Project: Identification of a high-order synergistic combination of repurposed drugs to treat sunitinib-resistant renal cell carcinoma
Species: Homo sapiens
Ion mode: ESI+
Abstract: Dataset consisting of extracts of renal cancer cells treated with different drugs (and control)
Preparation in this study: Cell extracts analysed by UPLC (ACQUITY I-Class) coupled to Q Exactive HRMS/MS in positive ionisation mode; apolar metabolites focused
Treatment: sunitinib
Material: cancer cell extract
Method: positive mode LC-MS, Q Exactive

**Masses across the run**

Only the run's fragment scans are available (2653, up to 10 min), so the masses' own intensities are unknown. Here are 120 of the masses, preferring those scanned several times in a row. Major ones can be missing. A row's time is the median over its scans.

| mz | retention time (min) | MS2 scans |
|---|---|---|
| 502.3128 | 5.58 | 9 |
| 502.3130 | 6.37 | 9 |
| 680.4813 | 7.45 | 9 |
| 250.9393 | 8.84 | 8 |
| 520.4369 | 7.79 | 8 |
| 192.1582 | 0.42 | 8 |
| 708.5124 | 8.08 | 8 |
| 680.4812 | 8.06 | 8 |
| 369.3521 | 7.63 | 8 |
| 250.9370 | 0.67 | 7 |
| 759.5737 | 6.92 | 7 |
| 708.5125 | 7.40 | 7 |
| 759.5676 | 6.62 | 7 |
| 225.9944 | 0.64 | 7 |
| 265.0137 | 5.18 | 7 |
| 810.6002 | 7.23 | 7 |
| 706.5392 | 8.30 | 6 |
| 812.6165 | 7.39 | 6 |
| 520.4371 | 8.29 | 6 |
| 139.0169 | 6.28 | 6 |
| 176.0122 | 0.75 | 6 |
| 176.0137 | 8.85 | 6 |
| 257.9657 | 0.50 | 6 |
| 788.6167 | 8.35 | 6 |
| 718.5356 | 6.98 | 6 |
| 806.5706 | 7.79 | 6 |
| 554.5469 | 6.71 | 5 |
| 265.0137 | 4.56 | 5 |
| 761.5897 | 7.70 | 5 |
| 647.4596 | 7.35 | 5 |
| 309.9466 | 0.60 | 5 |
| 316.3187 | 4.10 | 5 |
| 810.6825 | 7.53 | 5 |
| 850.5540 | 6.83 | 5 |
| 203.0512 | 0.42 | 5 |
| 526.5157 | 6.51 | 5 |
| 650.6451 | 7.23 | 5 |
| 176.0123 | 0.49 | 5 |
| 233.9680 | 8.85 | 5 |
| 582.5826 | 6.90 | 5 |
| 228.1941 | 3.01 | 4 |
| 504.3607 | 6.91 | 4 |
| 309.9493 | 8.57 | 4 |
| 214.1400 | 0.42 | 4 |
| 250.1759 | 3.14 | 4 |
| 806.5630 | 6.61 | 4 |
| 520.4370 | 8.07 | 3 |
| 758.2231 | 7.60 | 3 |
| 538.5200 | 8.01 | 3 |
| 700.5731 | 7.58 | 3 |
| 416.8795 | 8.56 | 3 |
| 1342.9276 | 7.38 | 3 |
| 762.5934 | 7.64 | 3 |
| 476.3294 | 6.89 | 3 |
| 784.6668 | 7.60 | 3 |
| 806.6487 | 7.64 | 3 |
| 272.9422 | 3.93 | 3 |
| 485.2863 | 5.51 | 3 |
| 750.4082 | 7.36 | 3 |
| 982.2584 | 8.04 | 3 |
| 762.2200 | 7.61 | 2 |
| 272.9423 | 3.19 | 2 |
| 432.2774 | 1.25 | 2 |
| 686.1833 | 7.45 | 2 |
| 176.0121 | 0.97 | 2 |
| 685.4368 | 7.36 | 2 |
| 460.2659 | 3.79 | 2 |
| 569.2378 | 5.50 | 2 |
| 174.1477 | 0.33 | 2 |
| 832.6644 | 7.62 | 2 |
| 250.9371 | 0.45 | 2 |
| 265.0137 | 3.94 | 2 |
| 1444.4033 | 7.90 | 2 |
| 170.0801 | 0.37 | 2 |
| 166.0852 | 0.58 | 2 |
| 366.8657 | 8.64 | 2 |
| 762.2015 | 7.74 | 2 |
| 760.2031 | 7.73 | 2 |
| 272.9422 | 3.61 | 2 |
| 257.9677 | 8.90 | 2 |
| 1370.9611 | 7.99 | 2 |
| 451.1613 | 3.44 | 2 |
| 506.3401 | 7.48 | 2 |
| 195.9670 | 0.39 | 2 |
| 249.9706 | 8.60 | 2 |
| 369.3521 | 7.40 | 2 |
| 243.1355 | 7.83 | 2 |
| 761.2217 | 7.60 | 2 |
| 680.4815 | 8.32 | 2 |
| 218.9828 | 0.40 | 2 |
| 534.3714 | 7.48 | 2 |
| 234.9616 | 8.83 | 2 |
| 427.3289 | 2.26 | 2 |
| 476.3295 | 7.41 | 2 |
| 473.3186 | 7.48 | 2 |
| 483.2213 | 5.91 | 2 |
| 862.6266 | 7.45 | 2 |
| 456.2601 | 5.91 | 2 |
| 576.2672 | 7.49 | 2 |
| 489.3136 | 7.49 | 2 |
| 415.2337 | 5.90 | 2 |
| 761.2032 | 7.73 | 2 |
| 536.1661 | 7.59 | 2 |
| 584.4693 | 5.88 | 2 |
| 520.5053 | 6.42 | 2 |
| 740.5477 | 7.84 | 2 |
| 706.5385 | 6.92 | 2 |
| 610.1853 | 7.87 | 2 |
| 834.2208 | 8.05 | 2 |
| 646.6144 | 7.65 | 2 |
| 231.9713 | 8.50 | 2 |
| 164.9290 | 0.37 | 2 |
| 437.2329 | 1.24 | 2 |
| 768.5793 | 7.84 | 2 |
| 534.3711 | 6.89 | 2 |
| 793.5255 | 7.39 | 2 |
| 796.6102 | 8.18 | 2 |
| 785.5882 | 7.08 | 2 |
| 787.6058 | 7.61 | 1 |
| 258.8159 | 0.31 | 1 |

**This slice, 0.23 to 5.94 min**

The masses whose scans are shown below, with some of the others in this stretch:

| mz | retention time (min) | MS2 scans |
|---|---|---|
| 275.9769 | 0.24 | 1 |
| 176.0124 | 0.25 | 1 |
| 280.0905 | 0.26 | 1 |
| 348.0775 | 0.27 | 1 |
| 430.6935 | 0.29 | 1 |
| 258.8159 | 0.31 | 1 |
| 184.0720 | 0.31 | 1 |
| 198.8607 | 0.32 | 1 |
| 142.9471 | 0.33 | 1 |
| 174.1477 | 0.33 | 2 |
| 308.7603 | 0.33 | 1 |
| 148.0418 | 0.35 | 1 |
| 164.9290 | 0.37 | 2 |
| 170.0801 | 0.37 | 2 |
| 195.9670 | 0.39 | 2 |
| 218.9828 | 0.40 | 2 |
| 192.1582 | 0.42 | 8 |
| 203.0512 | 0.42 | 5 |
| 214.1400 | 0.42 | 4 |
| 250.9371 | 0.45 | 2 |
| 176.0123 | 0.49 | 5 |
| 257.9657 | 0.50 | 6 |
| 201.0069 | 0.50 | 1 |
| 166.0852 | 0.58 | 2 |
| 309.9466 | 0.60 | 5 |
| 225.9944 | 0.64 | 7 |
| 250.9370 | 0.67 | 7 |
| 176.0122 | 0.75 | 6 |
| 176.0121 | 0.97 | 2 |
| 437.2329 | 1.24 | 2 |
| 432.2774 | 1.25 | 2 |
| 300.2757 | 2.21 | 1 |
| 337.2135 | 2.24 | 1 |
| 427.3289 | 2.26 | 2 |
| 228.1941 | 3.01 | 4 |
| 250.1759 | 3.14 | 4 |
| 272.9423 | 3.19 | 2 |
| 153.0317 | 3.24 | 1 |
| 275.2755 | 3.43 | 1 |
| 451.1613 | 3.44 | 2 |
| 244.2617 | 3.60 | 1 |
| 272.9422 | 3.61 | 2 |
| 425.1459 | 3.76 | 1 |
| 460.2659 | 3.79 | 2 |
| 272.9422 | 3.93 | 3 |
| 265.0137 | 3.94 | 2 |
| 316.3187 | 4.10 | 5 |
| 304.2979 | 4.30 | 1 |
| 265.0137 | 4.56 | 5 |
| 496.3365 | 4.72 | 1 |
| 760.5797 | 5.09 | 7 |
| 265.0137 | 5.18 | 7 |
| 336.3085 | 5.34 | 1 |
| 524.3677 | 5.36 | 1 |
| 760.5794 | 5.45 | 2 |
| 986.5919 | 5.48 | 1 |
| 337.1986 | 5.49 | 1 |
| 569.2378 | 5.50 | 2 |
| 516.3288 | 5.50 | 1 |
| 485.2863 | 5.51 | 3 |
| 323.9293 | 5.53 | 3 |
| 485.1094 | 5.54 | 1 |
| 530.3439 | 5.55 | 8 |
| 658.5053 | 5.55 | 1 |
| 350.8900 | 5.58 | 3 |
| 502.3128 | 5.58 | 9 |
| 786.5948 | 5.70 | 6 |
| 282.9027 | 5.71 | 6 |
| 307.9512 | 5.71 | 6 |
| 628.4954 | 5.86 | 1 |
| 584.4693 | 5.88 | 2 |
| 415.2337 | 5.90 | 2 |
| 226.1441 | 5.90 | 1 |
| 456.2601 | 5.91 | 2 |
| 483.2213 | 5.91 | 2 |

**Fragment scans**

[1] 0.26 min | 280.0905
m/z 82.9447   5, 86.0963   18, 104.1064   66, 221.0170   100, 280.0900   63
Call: [M+Na]+ of C8H20NO6P: Glycero-3-phosphocholine, C[N+](C)(C)CCOP(=O)([O-])OCC(O)CO. Estimated probability 0.98. Class: Glycerophospholipids.
Peak formulas, by exact mass: 280.0900: C8H20NNaO6P+ (precursor); 221.0170: C5H11NaO6P+ (*CCOP(=O)([O-])OCC(O)CO); 104.1064: C5H14NO+ choline; 86.0963: C5H12N+
Structure candidates for C8H20NO6P [M+Na]+, most likely first: Glycero-3-phosphocholine, C[N+](C)(C)CCOP(=O)([O-])OCC(O)CO: 98%; other: 2%

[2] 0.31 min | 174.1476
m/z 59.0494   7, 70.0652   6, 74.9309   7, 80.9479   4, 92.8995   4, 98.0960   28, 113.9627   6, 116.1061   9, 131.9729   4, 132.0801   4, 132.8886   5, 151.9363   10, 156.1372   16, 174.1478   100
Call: The ion is C9H20NO2+. Estimated probability 1.00.
Peak formulas, by exact mass: 174.1478: C9H20NO2+ (precursor); 156.1372: C9H18NO+ loss of H2O; 116.1061: C6H14NO+ loss of C3H6O; 98.0960: C6H12N+ loss of C3H8O2; 70.0652: C4H8N+; 59.0494: C3H7O+

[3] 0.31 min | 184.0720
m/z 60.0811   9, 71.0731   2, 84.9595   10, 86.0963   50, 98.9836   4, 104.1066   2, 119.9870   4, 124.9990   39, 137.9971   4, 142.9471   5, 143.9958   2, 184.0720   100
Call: Neutral formula C5H14NO4P ([M+H]+); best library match Phosphocholine, SMILES C[N+](C)(C)CCOP(=O)([O-])O.
Peak formulas, by exact mass: 184.0720: C5H15NO4P+ (precursor); 124.9990: C2H6O4P+ loss of C3H9N; 104.1066: C5H14NO+ choline; 98.9836: H4O4P+ loss of C5H11N; 86.0963: C5H12N+ loss of H3PO4; 60.0811: C3H10N+ protonated trimethylamine

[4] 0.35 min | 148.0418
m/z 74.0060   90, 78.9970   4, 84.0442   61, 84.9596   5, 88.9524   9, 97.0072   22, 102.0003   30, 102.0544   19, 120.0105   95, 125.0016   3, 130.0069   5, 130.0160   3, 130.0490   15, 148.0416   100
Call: The ion is C5H10NO2S+. Estimated probability 0.94.
Peak formulas, by exact mass: 148.0416: C5H10NO2S+ (precursor); 120.0105: C3H6NO2S+ loss of C2H4; 102.0544: C4H8NO2+ loss of CH2S; 102.0003: C3H4NOS+ loss of C2H6O; 84.0442: C4H6NO+ loss of CH4OS; 74.0060: C2H4NS+ loss of C3H6O2
Structure candidates, most likely first: thiomorpholine-3-carboxylic acid, O=C(O)C1CSCCN1 as [M+H]+: 21%; Hydroxyethylcysteine, NC(CSCCO)C(=O)O as [M+H-H2O]+: 16%; other: 63%

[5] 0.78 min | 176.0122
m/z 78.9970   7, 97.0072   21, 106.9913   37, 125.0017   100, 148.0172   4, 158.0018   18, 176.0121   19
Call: Ion C4H6N3O3S+; neutral C4H5N3O3S, RDBE 4; structure open.
Peak formulas, by exact mass: 176.0121: C4H6N3O3S+ (precursor); 158.0018: C4H4N3O2S+ loss of H2O

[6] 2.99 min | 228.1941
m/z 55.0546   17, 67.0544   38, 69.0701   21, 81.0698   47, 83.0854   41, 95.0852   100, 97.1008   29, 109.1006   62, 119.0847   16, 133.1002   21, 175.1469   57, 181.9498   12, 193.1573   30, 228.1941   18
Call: The ion is C13H26NO2+. Estimated probability 1.00.
Peak formulas, by exact mass: 228.1941: C13H26NO2+ (precursor); 193.1573: C13H21O+ loss of H2O + NH3; 175.1469: C13H19+ loss of 2 H2O + NH3; 133.1002: C10H13+; 119.0847: C9H11+; 109.1006: C8H13+; 97.1008: C7H13+; 95.0852: C7H11+; 83.0854: C6H11+; 81.0698: C6H9+; 69.0701: C5H9+; 67.0544: C5H7+; 55.0546: C4H7+

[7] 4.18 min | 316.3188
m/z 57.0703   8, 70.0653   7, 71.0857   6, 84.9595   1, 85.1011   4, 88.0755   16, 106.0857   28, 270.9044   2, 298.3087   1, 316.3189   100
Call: The ion is C19H42NO2+. Estimated probability 1.00.
Peak formulas, by exact mass: 316.3189: C19H42NO2+ (precursor); 298.3087: C19H40NO+ loss of H2O; 85.1011: C6H13+; 71.0857: C5H11+; 57.0703: C4H9+

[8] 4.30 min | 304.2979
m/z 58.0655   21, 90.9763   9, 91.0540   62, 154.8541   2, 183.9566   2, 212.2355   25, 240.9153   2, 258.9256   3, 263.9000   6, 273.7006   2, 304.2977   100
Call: [M]+ of C21H38N: Benzododecinium, CCCCCCCCCCCC[N+](C)(C)Cc1ccccc1, or an isomer much like it. Estimated probability 0.95. Class: Benzene and substituted derivatives.
Peak formulas, by exact mass: 304.2977: C21H38N+ (precursor); 212.2355: C14H30N+ loss of C7H8; 91.0540: C7H7+; 58.0655: C3H8N+

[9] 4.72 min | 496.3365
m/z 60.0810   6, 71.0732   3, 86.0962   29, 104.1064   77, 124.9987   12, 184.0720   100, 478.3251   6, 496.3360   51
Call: LPC 16:0, C24H51NO7P, [M]+ (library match).
Peak formulas, by exact mass: 496.3360: C24H51NO7P+ (precursor); 478.3251: C24H49NO6P+ loss of H2O; 184.0720: C5H15NO4P+; 124.9987: C2H6O4P+; 104.1064: C5H14NO+; 86.0962: C5H12N+; 60.0810: C3H10N+

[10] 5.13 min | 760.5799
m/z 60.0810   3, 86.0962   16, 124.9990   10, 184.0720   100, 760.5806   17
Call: C42H83NO8P+; most likely C42H82NO8P as [M+H]+. No structure assigned. Estimated probability 0.93.
Peak formulas, by exact mass: 760.5806: C42H83NO8P+ (precursor); 184.0720: C5H15NO4P+; 124.9990: C2H6O4P+; 86.0962: C5H12N+

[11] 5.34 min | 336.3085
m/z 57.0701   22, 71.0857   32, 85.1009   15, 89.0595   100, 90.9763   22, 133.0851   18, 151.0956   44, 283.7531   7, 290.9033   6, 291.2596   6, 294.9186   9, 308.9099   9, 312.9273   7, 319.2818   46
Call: [M+NH4]+ of C18H38O4; probably Triethylene Glycol Monododecyl Ether, CCCCCCCCCCCCOCCOCCOCCO or a near isomer. Estimated probability 0.76.
Peak formulas, by exact mass: 319.2818: C18H39O4+ loss of NH3; 151.0956: C6H15O4+; 85.1009: C6H13+; 71.0857: C5H11+; 57.0701: C4H9+

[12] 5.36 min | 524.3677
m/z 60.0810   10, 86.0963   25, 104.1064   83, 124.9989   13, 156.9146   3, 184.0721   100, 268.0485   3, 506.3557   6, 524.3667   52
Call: Lipid LPC 18:0 (C26H55NO7P, [M]+), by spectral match.
Peak formulas, by exact mass: 524.3667: C26H55NO7P+ (precursor); 184.0721: C5H15NO4P+; 124.9989: C2H6O4P+; 104.1064: C5H14NO+; 86.0963: C5H12N+; 60.0810: C3H10N+

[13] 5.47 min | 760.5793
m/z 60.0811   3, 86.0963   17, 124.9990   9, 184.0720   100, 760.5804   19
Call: C42H83NO8P+; most likely C42H82NO8P as [M+H]+. No structure assigned. Estimated probability 0.93.
Peak formulas, by exact mass: 760.5804: C42H83NO8P+ (precursor); 184.0720: C5H15NO4P+; 124.9990: C2H6O4P+; 86.0963: C5H12N+

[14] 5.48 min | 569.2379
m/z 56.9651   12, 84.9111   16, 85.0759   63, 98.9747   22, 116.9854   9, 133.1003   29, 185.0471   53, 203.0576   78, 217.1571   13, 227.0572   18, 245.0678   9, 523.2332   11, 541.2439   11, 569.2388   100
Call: Neutral losses: CO to 541.2439, CH2O2 to 523.2332. By mass alone: 85.0759 C4H9N2+. No formula scored well. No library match.

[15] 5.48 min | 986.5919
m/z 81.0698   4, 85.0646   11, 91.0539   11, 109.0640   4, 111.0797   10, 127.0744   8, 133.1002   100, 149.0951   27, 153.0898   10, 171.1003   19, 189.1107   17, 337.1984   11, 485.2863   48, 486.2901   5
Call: Likely CCCc1ccc(C2OC(C(O)CO)C3OC(c4ccc(CCC)cc4)OC(CCC)C3O2)cc1 (C29H40O6, [2M+NH4]+). This ion alone may not settle the call. Estimated probability 0.74.
Peak formulas, by exact mass: 189.1107: C9H17O4+; 171.1003: C9H15O3+; 153.0898: C9H13O2+; 149.0951: C10H13O+; 133.1002: C10H13+; 127.0744: C7H11O2+; 111.0797: C7H11O+; 109.0640: C7H9O+; 91.0539: C7H7+ benzyl/tropylium; 85.0646: C5H9O+; 81.0698: C6H9+

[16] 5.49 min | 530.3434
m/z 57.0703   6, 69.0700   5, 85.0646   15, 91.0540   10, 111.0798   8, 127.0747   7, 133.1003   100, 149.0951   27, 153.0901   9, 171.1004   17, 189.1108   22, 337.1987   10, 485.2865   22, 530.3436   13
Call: C31H48NO6+; most likely C31H44O6 as [M+NH4]+. No structure assigned. Estimated probability 0.90.
Peak formulas, by exact mass: 530.3436: C31H48NO6+ (precursor); 485.2865: C29H41O6+ loss of C2H7N; 337.1987: C19H29O5+; 189.1108: C9H17O4+; 171.1004: C9H15O3+; 153.0901: C9H13O2+; 149.0951: C10H13O+; 133.1003: C10H13+; 127.0747: C7H11O2+; 111.0798: C7H11O+; 91.0540: C7H7+; 85.0646: C5H9O+; 69.0700: C5H9+; 57.0703: C4H9+

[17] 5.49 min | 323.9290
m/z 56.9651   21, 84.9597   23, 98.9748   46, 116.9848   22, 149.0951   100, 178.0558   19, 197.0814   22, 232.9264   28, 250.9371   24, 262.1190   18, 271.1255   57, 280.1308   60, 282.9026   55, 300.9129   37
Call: Reads as inorganic or metal-containing ion. A better scan would help confirm this. Estimated probability 0.75.

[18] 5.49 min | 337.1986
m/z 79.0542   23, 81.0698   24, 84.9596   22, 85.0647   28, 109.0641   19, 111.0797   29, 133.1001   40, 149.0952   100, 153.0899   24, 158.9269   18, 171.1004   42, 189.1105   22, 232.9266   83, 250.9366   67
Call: Ion formula probably C19H29O5+. This spectrum alone may not be enough to confirm it. Estimated probability 0.60.
Peak formulas, by exact mass: 189.1105: C9H17O4+; 171.1004: C9H15O3+; 153.0899: C9H13O2+; 149.0952: C10H13O+; 133.1001: C10H13+; 111.0797: C7H11O+; 109.0641: C7H9O+; 85.0647: C5H9O+; 81.0698: C6H9+; 79.0542: C6H7+

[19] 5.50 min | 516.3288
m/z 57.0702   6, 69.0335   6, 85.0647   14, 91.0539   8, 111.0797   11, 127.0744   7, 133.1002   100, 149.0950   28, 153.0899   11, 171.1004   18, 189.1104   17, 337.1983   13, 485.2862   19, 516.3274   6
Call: Neutral losses: CH5N to 485.2862. By mass alone: 57.0702 C4H9+. Formula candidates: C30H46NO6+, score 0.14; C23H51NO9P+, score 0.11. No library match.

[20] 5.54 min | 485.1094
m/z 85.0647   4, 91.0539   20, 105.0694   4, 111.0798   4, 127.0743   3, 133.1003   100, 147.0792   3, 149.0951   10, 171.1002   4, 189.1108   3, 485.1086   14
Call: Formula candidates: C24H21O11+, score 0.30. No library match.

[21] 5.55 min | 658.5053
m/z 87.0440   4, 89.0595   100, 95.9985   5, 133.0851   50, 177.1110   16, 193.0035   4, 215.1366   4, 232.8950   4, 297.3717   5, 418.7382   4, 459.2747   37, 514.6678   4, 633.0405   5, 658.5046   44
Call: C33H72NO11+; most likely C33H68O11 as [M+NH4]+. No structure assigned. Estimated probability 0.77.
Peak formulas, by exact mass: 658.5046: C33H72NO11+ (precursor); 177.1110: C8H17O4+; 133.0851: C6H13O3+; 89.0595: C4H9O2+
Structure candidates for C33H68O11 [M+NH4]+, most likely first: C13-Alcohol-10-ethoxylate, CCCCCCCCCCCCCOCCOCCOCCOCCOCCOCCOCCOCCOCCOCCO: 23%; CCCCCCCCCCCC(C)OCCOCCOCCOCCOCCOCCOCCOCCOCCOCCO: 20%; CC(C)CCCCCCCCCCOCCOCCOCCOCCOCCOCCOCCOCCOCCOCCO: 5%; other: 52%

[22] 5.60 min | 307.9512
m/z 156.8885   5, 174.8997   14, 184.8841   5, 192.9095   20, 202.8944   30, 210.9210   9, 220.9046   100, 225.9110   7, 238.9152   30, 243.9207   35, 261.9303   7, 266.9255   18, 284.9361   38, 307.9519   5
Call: Reads as inorganic or metal-containing ion. Estimated probability 0.80.

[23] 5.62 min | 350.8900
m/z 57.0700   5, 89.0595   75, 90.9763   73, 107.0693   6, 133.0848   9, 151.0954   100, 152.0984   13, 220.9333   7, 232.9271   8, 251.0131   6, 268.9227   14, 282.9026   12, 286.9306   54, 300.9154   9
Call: By mass alone: 107.0693 C4H11O3+, 89.0595 C4H9O2+, 57.0700 C4H9+. Often a marker: 89.0595 (polyethylene glycol unit); isomers are possible. No formula scored well. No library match.

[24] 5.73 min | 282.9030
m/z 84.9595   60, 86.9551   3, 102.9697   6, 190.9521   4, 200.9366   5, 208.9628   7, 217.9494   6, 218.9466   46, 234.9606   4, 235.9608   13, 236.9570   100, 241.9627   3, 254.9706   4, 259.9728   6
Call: Reads as inorganic or metal-containing ion. Estimated probability 0.80.

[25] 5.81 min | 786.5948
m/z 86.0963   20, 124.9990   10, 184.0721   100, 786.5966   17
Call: The ion is C44H85NO8P+. Estimated probability 1.00.
Peak formulas, by exact mass: 786.5966: C44H85NO8P+ (precursor); 184.0721: C5H15NO4P+; 124.9990: C2H6O4P+; 86.0963: C5H12N+

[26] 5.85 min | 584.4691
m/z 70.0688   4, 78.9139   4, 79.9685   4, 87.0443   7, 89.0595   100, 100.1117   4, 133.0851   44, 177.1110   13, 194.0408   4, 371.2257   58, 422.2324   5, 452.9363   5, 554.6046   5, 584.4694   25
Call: [M+NH4]+ of C30H62O9; a weak lead is CCCCCCCCCCCCCCOCCOCCOCCOCCOCCOCCOCCOCCO or something close to it. Estimated probability 0.59. Class: Organooxygen compounds.
Peak formulas, by exact mass: 584.4694: C30H66NO9+ (precursor); 371.2257: C16H35O9+; 177.1110: C8H17O4+; 133.0851: C6H13O3+; 89.0595: C4H9O2+; 87.0443: C4H7O2+

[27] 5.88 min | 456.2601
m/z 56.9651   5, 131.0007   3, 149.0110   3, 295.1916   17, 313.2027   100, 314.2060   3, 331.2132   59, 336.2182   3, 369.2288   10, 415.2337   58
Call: Formula candidates: C23H38NO8+, score 0.47. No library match.

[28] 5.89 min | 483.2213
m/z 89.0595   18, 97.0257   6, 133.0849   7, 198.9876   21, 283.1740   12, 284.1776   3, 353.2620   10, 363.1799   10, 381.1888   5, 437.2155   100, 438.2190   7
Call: Neutral losses: CH2O2 to 437.2155. By mass alone: 89.0595 C4H9O2+. Often a marker: 89.0595 (polyethylene glycol unit); isomers are possible. No formula scored well. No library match.

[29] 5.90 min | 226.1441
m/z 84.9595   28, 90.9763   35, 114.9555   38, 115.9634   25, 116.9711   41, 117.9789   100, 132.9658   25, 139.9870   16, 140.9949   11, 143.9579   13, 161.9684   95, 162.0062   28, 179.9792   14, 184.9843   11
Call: Reads as inorganic or metal-containing ion. Estimated probability 0.80.

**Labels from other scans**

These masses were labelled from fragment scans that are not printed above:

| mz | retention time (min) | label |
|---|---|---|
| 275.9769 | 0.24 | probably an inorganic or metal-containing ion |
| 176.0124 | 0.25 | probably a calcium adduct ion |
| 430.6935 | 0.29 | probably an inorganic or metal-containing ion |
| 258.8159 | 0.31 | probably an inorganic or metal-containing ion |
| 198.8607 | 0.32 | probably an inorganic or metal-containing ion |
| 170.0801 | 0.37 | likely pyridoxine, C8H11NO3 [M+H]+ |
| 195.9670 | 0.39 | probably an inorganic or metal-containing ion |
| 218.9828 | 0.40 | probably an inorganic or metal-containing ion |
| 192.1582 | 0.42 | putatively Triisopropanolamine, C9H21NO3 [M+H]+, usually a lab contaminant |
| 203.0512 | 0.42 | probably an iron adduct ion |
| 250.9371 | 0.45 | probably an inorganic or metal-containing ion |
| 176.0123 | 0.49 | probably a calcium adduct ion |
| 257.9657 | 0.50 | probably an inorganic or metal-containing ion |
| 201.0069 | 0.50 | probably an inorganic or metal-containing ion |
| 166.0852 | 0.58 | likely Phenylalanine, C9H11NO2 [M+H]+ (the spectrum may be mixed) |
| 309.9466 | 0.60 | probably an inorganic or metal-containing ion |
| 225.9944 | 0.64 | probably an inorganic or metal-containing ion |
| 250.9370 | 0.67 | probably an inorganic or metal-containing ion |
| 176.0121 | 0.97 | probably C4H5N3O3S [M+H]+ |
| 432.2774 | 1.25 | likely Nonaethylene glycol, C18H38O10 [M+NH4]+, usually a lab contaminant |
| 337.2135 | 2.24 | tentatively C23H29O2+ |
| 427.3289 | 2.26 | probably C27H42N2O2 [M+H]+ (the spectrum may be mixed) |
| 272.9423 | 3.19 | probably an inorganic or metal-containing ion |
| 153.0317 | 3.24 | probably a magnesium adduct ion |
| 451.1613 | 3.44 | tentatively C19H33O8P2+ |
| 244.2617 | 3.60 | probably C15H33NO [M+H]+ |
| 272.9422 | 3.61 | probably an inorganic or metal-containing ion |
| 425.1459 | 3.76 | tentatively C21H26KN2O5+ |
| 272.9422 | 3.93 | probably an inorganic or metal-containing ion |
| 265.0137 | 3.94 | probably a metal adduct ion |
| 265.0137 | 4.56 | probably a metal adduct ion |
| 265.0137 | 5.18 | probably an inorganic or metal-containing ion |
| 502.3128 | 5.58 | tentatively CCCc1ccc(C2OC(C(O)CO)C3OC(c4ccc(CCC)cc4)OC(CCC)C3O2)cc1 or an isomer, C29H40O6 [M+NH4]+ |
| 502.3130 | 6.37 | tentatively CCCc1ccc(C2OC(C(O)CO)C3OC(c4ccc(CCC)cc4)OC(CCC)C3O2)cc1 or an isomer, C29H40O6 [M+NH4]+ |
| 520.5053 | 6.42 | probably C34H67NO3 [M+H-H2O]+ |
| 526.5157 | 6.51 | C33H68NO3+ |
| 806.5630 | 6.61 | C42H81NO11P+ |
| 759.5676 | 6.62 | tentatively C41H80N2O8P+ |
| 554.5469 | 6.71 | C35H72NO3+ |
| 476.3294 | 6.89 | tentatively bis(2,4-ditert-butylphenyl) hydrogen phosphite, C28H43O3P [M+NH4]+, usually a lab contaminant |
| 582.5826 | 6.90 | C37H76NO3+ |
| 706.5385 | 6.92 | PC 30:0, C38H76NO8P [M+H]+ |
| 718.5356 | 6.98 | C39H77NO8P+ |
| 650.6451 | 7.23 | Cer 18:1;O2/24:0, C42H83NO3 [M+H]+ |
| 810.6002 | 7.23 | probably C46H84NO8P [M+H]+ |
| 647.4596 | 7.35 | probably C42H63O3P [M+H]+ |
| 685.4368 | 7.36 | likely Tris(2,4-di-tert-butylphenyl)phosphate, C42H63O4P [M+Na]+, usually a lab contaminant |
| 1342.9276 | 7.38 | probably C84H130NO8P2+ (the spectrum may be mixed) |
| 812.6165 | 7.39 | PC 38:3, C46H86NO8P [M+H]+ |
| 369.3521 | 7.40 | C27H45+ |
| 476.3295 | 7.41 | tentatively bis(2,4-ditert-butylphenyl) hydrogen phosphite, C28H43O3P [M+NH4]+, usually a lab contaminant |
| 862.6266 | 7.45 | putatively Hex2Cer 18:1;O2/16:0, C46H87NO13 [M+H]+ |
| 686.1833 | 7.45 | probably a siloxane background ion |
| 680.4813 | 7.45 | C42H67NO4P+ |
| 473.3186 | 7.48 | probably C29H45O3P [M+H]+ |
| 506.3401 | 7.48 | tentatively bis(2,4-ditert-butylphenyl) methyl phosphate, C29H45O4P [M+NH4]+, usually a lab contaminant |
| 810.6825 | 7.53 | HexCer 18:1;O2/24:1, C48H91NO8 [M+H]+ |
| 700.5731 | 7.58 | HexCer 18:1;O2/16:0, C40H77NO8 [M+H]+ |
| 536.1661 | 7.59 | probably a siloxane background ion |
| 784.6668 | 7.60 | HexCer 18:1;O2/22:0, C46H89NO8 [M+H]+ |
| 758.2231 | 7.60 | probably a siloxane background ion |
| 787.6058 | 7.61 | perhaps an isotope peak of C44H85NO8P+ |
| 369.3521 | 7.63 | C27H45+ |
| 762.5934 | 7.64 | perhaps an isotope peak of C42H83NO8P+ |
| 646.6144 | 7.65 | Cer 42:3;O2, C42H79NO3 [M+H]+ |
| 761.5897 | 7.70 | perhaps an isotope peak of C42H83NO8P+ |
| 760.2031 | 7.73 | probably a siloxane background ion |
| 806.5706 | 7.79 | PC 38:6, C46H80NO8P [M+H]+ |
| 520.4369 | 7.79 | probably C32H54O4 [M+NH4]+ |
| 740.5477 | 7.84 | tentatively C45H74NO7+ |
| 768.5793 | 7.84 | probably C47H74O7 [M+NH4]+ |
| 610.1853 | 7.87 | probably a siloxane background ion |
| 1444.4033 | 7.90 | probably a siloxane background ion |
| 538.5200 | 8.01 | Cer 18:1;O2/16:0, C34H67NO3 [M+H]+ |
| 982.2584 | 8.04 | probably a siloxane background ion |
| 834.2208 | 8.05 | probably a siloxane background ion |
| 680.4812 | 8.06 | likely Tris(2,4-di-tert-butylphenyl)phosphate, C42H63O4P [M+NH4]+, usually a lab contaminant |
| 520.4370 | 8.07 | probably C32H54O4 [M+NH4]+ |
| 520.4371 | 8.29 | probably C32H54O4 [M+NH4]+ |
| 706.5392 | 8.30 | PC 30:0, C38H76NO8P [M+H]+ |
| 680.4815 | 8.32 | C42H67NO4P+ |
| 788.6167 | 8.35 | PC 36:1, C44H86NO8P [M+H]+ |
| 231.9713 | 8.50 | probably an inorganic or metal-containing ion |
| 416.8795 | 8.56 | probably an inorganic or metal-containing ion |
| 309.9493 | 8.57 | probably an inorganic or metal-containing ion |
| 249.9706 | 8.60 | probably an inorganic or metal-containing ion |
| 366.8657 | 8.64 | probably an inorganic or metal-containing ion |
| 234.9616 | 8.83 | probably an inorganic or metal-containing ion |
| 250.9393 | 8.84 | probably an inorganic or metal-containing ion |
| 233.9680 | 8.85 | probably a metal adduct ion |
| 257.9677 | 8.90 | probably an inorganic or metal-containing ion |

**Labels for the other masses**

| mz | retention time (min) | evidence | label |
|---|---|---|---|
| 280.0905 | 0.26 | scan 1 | Glycero-3-phosphocholine, C8H20NO6P [M+Na]+ |
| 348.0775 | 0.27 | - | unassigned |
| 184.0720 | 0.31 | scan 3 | putatively Phosphocholine, C5H14NO4P [M+H]+ |
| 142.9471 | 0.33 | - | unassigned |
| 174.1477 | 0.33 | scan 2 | C9H20NO2+ |
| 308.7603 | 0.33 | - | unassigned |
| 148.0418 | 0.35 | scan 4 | C5H10NO2S+ |
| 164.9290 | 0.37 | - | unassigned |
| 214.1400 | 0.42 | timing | probably [M+Na]+ of the molecule that gives 192.1582 (putatively Triisopropanolamine), usually a lab contaminant |
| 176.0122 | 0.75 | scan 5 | C4H6N3O3S+ |
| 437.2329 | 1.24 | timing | probably [M+Na]+ of the molecule that gives 432.2774 (likely Nonaethylene glycol), usually a lab contaminant |
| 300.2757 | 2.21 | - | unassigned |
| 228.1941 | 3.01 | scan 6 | C13H26NO2+ |
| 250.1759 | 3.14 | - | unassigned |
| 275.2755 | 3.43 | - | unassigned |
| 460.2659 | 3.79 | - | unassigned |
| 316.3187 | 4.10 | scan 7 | C19H42NO2+ |
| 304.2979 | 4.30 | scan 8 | Benzododecinium or an isomer, C21H38N [M]+, usually a lab contaminant |
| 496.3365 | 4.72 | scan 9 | putatively LPC 16:0, C24H51NO7P [M]+ |
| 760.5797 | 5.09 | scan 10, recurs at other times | probably C42H82NO8P [M+H]+ (perhaps background, or a peak's tail) |
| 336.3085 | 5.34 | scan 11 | likely Triethylene Glycol Monododecyl Ether or an isomer, C18H38O4 [M+NH4]+, usually a lab contaminant |
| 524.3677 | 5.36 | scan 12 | putatively LPC 18:0, C26H55NO7P [M]+ |
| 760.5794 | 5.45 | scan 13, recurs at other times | probably C42H82NO8P [M+H]+ (perhaps background, or a peak's tail) |
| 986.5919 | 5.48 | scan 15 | likely CCCc1ccc(C2OC(C(O)CO)C3OC(c4ccc(CCC)cc4)OC(CCC)C3O2)cc1, C29H40O6 [2M+NH4]+ |
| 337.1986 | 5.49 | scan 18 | tentatively C19H29O5+ |
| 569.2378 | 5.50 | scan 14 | unassigned |
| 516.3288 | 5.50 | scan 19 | unassigned |
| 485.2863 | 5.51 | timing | probably [M+H]+ of the molecule that gives 986.5919 (C29H40O6) |
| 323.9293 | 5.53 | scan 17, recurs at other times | probably an inorganic or metal-containing ion (perhaps background, or a peak's tail) |
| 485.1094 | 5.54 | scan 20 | unassigned |
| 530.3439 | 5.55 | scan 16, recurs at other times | probably C31H44O6 [M+NH4]+ (perhaps background, or a peak's tail) |
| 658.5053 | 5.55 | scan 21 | probably C33H68O11 [M+NH4]+ |
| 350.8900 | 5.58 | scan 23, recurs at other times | unassigned (perhaps background, or a peak's tail) |
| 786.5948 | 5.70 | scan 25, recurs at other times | C44H85NO8P+ (perhaps background, or a peak's tail) |
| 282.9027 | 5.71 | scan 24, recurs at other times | probably an inorganic or metal-containing ion (perhaps background, or a peak's tail) |
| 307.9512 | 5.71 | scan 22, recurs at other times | probably an inorganic or metal-containing ion (perhaps background, or a peak's tail) |
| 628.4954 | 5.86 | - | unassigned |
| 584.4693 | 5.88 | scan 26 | tentatively CCCCCCCCCCCCCCOCCOCCOCCOCCOCCOCCOCCOCCO or an isomer, C30H62O9 [M+NH4]+, usually a lab contaminant |
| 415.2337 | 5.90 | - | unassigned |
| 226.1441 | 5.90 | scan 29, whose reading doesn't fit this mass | unassigned |
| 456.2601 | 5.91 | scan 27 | unassigned |
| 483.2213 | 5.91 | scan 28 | unassigned |
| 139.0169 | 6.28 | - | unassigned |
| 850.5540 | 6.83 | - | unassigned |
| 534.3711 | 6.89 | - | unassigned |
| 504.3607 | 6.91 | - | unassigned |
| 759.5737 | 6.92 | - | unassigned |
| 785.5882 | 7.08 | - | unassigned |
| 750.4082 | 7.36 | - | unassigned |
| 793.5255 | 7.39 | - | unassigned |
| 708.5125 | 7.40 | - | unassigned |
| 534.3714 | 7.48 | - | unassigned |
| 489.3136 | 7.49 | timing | probably [M+H]+ of the molecule that gives 506.3401 (tentatively bis(2,4-ditert-butylphenyl) methyl phosphate), usually a lab contaminant |
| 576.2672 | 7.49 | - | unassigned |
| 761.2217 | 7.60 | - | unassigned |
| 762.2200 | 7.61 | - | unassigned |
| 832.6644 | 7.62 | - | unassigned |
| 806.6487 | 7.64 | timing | probably [M+Na]+ of the molecule that gives 784.6668 (HexCer 18:1;O2/22:0) |
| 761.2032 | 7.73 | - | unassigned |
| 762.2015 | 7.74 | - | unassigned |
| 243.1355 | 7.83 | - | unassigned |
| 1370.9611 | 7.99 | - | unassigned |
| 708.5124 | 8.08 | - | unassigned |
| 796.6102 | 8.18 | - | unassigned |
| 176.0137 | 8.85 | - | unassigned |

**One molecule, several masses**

- At 0.42 min, 2 masses probably come from one molecule, putatively Triisopropanolamine (C9H21NO3), usually a lab contaminant: 192.1582 [M+H]+ and 214.1400 [M+Na]+.
- At 1.25 min, 2 masses probably come from one molecule, likely Nonaethylene glycol (C18H38O10), usually a lab contaminant: 432.2774 [M+NH4]+ and 437.2329 [M+Na]+.
- At 5.48 min, 2 masses probably come from one molecule, likely CCCc1ccc(C2OC(C(O)CO)C3OC(c4ccc(CCC)cc4)OC(CCC)C3O2)cc1 (C29H40O6): 986.5919 [2M+NH4]+ and 485.2863 [M+H]+.
- At 7.48 min, 2 masses probably come from one molecule, tentatively bis(2,4-ditert-butylphenyl) methyl phosphate (C29H45O4P), usually a lab contaminant: 506.3401 [M+NH4]+ and 489.3136 [M+H]+.
- At 7.60 min, 2 masses probably come from one molecule, HexCer 18:1;O2/22:0 (C46H89NO8): 784.6668 [M+H]+ and 806.6487 [M+Na]+.